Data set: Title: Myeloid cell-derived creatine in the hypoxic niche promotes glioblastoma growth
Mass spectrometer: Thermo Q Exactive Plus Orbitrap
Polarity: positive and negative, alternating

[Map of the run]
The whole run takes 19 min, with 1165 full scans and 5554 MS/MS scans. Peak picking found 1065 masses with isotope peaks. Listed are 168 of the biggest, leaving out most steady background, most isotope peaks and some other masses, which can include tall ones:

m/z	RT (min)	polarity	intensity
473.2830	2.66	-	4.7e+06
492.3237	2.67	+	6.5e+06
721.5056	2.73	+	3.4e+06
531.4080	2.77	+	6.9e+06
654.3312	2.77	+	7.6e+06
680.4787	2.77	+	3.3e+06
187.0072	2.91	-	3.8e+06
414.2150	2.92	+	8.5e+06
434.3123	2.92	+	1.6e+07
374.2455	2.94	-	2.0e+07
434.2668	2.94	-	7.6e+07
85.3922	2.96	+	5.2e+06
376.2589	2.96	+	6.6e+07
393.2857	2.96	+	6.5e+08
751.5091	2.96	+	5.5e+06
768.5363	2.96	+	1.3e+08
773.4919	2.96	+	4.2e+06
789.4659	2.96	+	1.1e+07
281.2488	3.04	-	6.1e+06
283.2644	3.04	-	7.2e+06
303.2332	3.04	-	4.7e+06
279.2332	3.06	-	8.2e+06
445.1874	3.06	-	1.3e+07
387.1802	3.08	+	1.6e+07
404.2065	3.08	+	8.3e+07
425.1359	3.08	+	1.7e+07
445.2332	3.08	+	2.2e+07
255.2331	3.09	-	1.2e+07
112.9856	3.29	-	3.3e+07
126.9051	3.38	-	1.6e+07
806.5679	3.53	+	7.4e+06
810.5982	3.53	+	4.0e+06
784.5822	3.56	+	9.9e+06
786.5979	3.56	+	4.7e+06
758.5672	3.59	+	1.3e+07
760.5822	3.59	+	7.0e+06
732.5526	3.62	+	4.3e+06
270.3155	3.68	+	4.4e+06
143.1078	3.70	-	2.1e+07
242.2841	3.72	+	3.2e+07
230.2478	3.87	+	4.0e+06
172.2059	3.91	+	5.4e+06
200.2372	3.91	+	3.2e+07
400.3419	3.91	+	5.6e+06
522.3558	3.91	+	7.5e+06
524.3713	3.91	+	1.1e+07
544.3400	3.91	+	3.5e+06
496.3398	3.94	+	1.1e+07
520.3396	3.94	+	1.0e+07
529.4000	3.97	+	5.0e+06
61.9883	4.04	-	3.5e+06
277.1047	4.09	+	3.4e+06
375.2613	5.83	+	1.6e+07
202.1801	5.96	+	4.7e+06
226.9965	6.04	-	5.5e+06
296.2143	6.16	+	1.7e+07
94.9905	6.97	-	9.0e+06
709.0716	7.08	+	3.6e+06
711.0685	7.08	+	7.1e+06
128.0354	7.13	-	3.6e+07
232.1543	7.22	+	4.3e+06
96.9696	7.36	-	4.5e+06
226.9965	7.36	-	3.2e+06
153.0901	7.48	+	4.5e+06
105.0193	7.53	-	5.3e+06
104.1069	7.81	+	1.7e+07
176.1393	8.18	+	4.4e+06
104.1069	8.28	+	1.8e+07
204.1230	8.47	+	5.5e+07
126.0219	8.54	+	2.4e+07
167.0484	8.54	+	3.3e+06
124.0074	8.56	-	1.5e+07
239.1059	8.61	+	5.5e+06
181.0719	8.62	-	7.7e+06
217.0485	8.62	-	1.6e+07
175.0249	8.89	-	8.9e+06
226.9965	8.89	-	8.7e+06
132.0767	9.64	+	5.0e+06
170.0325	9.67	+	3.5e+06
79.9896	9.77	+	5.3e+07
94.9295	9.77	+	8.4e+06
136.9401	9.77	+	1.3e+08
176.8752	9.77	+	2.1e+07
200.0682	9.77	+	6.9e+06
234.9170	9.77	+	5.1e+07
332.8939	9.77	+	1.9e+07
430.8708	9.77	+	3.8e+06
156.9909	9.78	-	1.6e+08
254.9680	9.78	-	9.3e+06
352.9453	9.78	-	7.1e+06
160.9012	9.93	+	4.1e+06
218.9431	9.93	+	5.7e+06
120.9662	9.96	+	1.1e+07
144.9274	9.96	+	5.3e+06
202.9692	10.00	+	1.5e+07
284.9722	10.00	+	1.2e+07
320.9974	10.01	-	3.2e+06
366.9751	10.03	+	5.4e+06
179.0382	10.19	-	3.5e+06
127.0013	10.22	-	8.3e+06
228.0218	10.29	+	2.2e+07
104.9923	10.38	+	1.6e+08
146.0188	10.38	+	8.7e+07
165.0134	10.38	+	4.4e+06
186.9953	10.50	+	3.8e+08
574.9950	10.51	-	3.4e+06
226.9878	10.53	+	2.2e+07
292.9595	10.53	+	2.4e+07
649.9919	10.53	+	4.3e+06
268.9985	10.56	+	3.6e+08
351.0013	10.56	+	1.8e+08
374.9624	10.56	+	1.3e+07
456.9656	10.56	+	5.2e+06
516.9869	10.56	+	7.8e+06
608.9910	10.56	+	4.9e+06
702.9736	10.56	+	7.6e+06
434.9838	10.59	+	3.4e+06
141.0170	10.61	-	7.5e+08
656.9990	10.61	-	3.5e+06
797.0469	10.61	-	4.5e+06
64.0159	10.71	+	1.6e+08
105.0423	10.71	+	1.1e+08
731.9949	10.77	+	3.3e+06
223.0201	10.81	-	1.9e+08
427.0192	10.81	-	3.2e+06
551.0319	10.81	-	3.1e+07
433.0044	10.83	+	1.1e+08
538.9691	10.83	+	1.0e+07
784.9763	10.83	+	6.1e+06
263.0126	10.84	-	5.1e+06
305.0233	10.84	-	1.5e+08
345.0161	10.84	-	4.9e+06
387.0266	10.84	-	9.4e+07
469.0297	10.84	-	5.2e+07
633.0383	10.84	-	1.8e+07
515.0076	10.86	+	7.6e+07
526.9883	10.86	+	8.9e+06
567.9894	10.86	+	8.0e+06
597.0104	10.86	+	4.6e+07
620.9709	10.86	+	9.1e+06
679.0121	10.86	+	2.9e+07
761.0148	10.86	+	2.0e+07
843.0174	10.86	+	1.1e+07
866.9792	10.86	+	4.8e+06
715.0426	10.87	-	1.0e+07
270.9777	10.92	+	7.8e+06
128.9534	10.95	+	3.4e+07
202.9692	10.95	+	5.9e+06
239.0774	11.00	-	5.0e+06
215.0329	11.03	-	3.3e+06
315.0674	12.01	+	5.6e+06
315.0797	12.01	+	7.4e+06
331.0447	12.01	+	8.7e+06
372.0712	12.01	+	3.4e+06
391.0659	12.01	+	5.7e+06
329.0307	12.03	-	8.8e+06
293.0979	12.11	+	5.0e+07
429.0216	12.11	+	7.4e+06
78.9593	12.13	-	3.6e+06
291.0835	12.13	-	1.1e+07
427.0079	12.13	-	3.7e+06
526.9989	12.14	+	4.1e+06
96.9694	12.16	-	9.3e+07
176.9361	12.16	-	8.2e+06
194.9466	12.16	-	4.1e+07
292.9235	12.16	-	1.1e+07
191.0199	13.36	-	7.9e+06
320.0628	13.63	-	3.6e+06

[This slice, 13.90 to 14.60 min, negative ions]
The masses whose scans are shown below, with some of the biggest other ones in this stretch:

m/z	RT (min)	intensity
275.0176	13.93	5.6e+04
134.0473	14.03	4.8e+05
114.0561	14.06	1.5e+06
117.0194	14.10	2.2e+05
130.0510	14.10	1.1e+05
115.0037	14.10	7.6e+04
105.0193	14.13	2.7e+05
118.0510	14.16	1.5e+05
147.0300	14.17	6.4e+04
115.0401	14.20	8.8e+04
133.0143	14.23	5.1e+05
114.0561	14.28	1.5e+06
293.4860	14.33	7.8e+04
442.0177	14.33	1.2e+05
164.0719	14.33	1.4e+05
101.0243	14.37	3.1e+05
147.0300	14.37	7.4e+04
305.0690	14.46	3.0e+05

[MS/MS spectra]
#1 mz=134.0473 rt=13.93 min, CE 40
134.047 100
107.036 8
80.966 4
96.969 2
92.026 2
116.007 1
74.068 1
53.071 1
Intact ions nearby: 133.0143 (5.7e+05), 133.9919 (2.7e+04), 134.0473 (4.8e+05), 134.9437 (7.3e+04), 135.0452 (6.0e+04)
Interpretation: The ion is C5H4N5-.

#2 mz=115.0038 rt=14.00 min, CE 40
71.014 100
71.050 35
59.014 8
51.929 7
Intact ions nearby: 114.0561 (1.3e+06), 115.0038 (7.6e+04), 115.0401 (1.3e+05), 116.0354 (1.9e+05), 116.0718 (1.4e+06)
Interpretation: Tentatively Fumaric acid, O=C(O)C=CC(=O)O or a related isomer (C4H4O4, [M-H]-). The spectrum may be mixed.
Candidates for C4H4O4 [M-H]-, with the chance of each: Fumaric acid, O=C(O)C=CC(=O)O (0.45); something else (0.55)
Annotated peaks: 59.014 C2H3O2- (C2O2 lost); 71.014 C3H3O2- (CO2 lost)

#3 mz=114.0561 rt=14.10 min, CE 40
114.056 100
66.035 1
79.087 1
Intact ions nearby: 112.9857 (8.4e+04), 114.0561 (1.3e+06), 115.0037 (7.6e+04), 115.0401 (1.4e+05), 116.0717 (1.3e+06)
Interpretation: Ion C5H8NO2-, likely [M-H]- of C5H9NO2; structure open. This scan alone may not settle the call.
Candidates for C5H9NO2 [M-H]-, with the chance of each: N-Methyldiacetamide, CC(=O)N(C)C(C)=O (0.12); 2-(prop-1-en-2-ylamino)acetic acid, C=C(C)NCC(=O)O (0.08); N-hydroxy-N-prop-1-en-2-ylacetamide, C=C(C)N(O)C(C)=O (0.03); N-(2-oxopropyl)acetamide, CC(=O)CNC(C)=O (0.03); something else (0.74)
Annotated peaks: 66.035 C4H4N- (CH4O2 lost); 114.056 C5H8NO2- (precursor)

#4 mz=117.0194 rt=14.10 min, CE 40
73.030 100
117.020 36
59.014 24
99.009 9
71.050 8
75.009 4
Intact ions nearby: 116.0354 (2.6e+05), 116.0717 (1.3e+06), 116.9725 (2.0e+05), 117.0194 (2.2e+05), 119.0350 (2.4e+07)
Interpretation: The ion is C4H5O4-.
Annotated peaks: 59.014 C2H3O2- (C2H2O2 lost); 73.030 C3H5O2- (CO2 lost); 75.009 C2H3O3- (C2H2O lost); 99.009 C4H3O3- (H2O lost); 117.020 C4H5O4- (precursor)

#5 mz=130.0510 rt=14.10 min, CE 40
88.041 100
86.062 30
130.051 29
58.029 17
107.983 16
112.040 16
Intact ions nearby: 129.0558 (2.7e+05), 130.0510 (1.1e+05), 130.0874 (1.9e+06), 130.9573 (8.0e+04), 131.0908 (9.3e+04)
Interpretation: Ion C5H8NO3-, likely [M-H]- of C5H9NO3; structure open.
Candidates for C5H9NO3 [M-H]-, with the chance of each: 2-(1-hydroxyethenylamino)propanoic acid, C=C(O)NC(C)C(=O)O (0.24); N-Acetyl-beta-alanine, CC(=O)NCCC(=O)O (0.08); N-acetylalanine, CC(=O)NC(C)C(=O)O (0.08); something else (0.60)
Annotated peaks: 58.029 C2H4NO- (C3H4O2 lost); 86.062 C4H8NO- (CO2 lost); 88.041 C3H6NO2- (C2H2O lost); 112.040 C5H6NO2- (H2O lost); 130.051 C5H8NO3- (precursor)

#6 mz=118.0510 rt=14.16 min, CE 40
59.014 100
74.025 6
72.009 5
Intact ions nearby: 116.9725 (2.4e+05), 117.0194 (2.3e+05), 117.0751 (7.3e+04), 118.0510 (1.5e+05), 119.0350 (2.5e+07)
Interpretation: Ion C4H8NO3-, likely [M-H]- of C4H9NO3; structure open.
Candidates for C4H9NO3 [M-H]-, with the chance of each: threonine, CC(O)C(N)C(=O)O (0.44); N-hydroxy-N-(2-hydroxyethyl)acetamide, CC(=O)N(O)CCO (0.09); .gamma.-Amino-.beta.-hydroxybutyric acid, NCC(O)CC(=O)O (0.08); N-ethoxy-N-hydroxyacetamide, CCON(O)C(C)=O (0.08); N-hydroxy-N-(1-hydroxyethyl)acetamide, CC(=O)N(O)C(C)O (0.05); something else (0.26)
Annotated peaks: 59.014 C2H3O2- (C2H5NO lost); 72.009 C2H2NO2- (C2H6O lost); 74.025 C2H4NO2- (C2H4O lost)

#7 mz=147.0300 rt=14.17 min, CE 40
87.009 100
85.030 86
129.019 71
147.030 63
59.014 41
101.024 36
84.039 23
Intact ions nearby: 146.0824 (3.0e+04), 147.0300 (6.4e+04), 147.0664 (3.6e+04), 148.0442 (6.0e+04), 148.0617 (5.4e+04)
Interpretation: The ion is C5H7O5-.
Annotated peaks: 59.014 C2H3O2- (C3H4O3 lost); 85.030 C4H5O2- (CH2O3 lost); 87.009 C3H3O3- (C2H4O2 lost); 101.024 C4H5O3- (CH2O2 lost); 129.019 C5H5O4- (H2O lost); 147.030 C5H7O5- (precursor)

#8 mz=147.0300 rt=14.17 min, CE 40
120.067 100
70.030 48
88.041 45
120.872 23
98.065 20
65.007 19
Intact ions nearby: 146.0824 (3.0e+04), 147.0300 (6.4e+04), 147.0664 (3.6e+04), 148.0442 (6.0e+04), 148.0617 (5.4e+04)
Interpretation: The ion is C5H7O5-. This scan alone may not settle the call. Some main peaks are unassigned, so the spectrum may be mixed.

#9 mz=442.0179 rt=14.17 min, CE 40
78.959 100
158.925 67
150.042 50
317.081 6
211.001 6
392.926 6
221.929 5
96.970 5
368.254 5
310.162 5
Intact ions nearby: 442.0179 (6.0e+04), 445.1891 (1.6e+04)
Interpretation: [M-H]- of C10H15N5O11P2, probably Guanosine diphosphate, Nc1nc(=O)c2ncn(C3OC(COP(=O)(O)OP(=O)(O)O)C(O)C3O)c2[nH]1. Likely class: Purine nucleotides.
Candidates for C10H15N5O11P2 [M-H]-, with the chance of each: Guanosine diphosphate, Nc1nc(=O)c2ncn(C3OC(COP(=O)(O)OP(=O)(O)O)C(O)C3O)c2[nH]1 (0.82); something else (0.18)
Annotated peaks: 78.959 O3P- metaphosphate; 96.970 H2O4P- dihydrogen phosphate; 150.042 C5H4N5O-; 211.001 C5H8O7P-

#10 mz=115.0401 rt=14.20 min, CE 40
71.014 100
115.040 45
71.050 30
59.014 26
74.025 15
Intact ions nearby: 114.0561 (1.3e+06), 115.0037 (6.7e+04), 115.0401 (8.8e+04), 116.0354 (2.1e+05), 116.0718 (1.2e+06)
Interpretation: Ion C5H7O3-, likely [M-H]- of C5H8O3; structure open.
Candidates for C5H8O3 [M-H]-, with the chance of each: 5-oxopentanoate, O=CCCCC(=O)O (0.22); something else (0.78)
Annotated peaks: 59.014 C2H3O2- (C3H4O lost); 71.014 C3H3O2- (C2H4O lost); 71.050 C4H7O- (CO2 lost); 115.040 C5H7O3- (precursor)

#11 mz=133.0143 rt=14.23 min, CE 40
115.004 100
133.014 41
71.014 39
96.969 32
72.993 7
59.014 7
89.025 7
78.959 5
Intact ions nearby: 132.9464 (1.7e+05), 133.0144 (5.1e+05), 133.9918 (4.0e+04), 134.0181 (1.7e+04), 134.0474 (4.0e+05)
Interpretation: The ion is C4H5O5-.
Annotated peaks: 59.014 C2H3O2- (C2H2O3 lost); 71.014 C3H3O2- (CH2O3 lost); 72.993 C2HO3- (C2H4O2 lost); 89.025 C3H5O3- (CO2 lost); 115.004 C4H3O4- (H2O lost); 133.014 C4H5O5- (precursor)

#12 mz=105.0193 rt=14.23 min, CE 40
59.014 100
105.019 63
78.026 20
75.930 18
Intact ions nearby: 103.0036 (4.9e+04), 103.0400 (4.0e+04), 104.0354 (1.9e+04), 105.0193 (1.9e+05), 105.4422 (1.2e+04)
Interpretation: The ion is C3H5O4-.
Annotated peaks: 59.014 C2H3O2- (CH2O2 lost); 105.019 C3H5O4- (precursor)

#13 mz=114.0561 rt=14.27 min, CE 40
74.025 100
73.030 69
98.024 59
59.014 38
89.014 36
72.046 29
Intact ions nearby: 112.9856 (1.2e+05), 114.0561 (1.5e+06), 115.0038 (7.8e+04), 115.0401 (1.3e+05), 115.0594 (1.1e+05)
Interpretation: Ion C5H8NO2-, likely [M-H]- of C5H9NO2; structure open.
Candidates for C5H9NO2 [M-H]-, with the chance of each: N-Methyldiacetamide, CC(=O)N(C)C(C)=O (0.07); 2-(prop-1-en-2-ylamino)acetic acid, C=C(C)NCC(=O)O (0.07); N-hydroxy-N-prop-1-en-2-ylacetamide, C=C(C)N(O)C(C)=O (0.03); N-(2-oxopropyl)acetamide, CC(=O)CNC(C)=O (0.03); something else (0.80)
Annotated peaks: 59.014 C2H3O2- (C3H5N lost); 72.046 C3H6NO- (C2H2O lost); 73.030 C3H5O2- (C2H3N lost); 74.025 C2H4NO2- (C3H4 lost); 98.024 C4H4NO2- (CH4 lost)

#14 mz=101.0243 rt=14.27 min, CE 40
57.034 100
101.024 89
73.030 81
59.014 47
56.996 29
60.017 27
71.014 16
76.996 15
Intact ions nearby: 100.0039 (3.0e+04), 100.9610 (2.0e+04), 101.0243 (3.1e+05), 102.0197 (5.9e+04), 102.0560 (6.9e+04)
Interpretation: The ion is C4H5O3-.
Annotated peaks: 57.034 C3H5O- (CO2 lost); 59.014 C2H3O2- (C2H2O lost); 71.014 C3H3O2- (CH2O lost); 73.030 C3H5O2- (CO lost); 101.024 C4H5O3- (precursor)

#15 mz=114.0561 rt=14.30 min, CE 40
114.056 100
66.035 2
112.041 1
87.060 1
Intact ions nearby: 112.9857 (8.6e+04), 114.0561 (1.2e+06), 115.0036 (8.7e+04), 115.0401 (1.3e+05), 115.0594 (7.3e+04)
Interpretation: Ion C5H8NO2-, likely [M-H]- of C5H9NO2; structure open.
Annotated peaks: 66.035 C4H4N- (CH4O2 lost); 114.056 C5H8NO2- (precursor)

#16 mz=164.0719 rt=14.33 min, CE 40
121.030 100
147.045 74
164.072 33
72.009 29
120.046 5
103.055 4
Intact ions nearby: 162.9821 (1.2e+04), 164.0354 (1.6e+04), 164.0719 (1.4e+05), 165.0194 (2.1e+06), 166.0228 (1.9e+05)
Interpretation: [M-H]- of C9H11NO2; best candidate, uncertain: Phenylalanine, NC(Cc1ccccc1)C(=O)O.
Candidates for C9H11NO2 [M-H]-, with the chance of each: Phenylalanine, NC(Cc1ccccc1)C(=O)O (0.54); something else (0.46)
Annotated peaks: 72.009 C2H2NO2- (C7H8 lost); 103.055 C8H7- (CH3NO2 lost); 120.046 C7H6NO- (C2H4O lost); 121.030 C7H5O2- (C2H5N lost); 147.045 C9H7O2- (NH3 lost); 164.072 C9H10NO2- (precursor)

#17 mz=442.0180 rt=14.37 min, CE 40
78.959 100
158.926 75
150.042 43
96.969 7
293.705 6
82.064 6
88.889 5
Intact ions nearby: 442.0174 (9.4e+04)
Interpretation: Tentatively Guanosine diphosphate, Nc1nc(=O)c2ncn(C3OC(COP(=O)(O)OP(=O)(O)O)C(O)C3O)c2[nH]1 or a related isomer (C10H15N5O11P2, [M-H]-).
Candidates for C10H15N5O11P2 [M-H]-, with the chance of each: Guanosine diphosphate, Nc1nc(=O)c2ncn(C3OC(COP(=O)(O)OP(=O)(O)O)C(O)C3O)c2[nH]1 (0.43); Nc1ncnc2c1[nH]c(=O)n2C1OC(COP(=O)(O)OP(=O)(O)O)C(O)C1O (0.05); something else (0.52)
Annotated peaks: 78.959 O3P-; 96.969 H2O4P-; 150.042 C5H4N5O-

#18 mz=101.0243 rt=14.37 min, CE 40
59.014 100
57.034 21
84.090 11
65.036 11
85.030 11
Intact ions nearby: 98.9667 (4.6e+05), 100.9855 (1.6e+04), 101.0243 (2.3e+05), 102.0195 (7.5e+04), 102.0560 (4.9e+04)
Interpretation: The ion is C4H5O3-.
Annotated peaks: 57.034 C3H5O- (CO2 lost); 59.014 C2H3O2- (C2H2O lost)

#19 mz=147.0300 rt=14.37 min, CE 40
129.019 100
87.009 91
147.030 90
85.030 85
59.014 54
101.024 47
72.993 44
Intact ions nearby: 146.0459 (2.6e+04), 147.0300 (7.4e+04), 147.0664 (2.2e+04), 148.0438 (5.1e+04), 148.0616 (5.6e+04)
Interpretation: The ion is C5H7O5-.
Annotated peaks: 59.014 C2H3O2- (C3H4O3 lost); 72.993 C2HO3- (C3H6O2 lost); 85.030 C4H5O2- (CH2O3 lost); 87.009 C3H3O3- (C2H4O2 lost); 101.024 C4H5O3- (CH2O2 lost); 129.019 C5H5O4- (H2O lost); 147.030 C5H7O5- (precursor)

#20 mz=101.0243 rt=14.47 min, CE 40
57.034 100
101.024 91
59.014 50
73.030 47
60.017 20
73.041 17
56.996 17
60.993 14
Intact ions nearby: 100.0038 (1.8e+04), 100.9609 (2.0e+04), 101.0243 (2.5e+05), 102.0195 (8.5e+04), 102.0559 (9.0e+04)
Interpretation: The ion is C4H5O3-.
Annotated peaks: 57.034 C3H5O- (CO2 lost); 59.014 C2H3O2- (C2H2O lost); 60.993 CHO3- (C3H4 lost); 73.030 C3H5O2- (CO lost); 101.024 C4H5O3- (precursor)

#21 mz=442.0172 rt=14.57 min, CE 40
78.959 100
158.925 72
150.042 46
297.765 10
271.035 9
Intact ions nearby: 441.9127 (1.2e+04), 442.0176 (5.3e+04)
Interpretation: [M-H]- of C10H15N5O11P2, probably Guanosine diphosphate, Nc1nc(=O)c2ncn(C3OC(COP(=O)(O)OP(=O)(O)O)C(O)C3O)c2[nH]1.
Candidates for C10H15N5O11P2 [M-H]-, with the chance of each: Guanosine diphosphate, Nc1nc(=O)c2ncn(C3OC(COP(=O)(O)OP(=O)(O)O)C(O)C3O)c2[nH]1 (0.82); something else (0.18)
Annotated peaks: 78.959 O3P- metaphosphate; 150.042 C5H4N5O-

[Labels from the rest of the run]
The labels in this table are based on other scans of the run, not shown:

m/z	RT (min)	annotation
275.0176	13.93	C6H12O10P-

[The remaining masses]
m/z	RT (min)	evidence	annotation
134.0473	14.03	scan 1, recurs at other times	probably C5H4N5- (perhaps background, or a peak's tail)
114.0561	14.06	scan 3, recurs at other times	probably C5H9NO2 [M-H]- (perhaps background, or a peak's tail)
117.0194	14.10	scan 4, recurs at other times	C4H5O4- (perhaps background, or a peak's tail)
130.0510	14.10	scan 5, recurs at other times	probably C5H9NO3 [M-H]- (perhaps background, or a peak's tail)
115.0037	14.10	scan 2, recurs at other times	tentatively Fumaric acid or an isomer, C4H4O4 [M-H]- (the spectrum may be mixed) (perhaps background, or a peak's tail)
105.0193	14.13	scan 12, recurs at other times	C3H5O4- (perhaps background, or a peak's tail)
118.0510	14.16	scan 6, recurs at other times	probably C4H9NO3 [M-H]- (perhaps background, or a peak's tail)
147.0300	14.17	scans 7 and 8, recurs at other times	C5H7O5- (perhaps background, or a peak's tail)
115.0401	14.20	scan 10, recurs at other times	probably C5H8O3 [M-H]- (perhaps background, or a peak's tail)
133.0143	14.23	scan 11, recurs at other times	C4H5O5- (perhaps background, or a peak's tail)
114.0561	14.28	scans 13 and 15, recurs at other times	probably C5H9NO2 [M-H]- (perhaps background, or a peak's tail)
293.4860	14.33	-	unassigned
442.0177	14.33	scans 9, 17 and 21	likely Guanosine diphosphate, C10H15N5O11P2 [M-H]-
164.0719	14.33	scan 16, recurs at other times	tentatively Phenylalanine, C9H11NO2 [M-H]- (perhaps background, or a peak's tail)
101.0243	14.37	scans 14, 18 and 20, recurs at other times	C4H5O3- (perhaps background, or a peak's tail)
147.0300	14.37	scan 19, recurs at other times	C5H7O5- (perhaps background, or a peak's tail)
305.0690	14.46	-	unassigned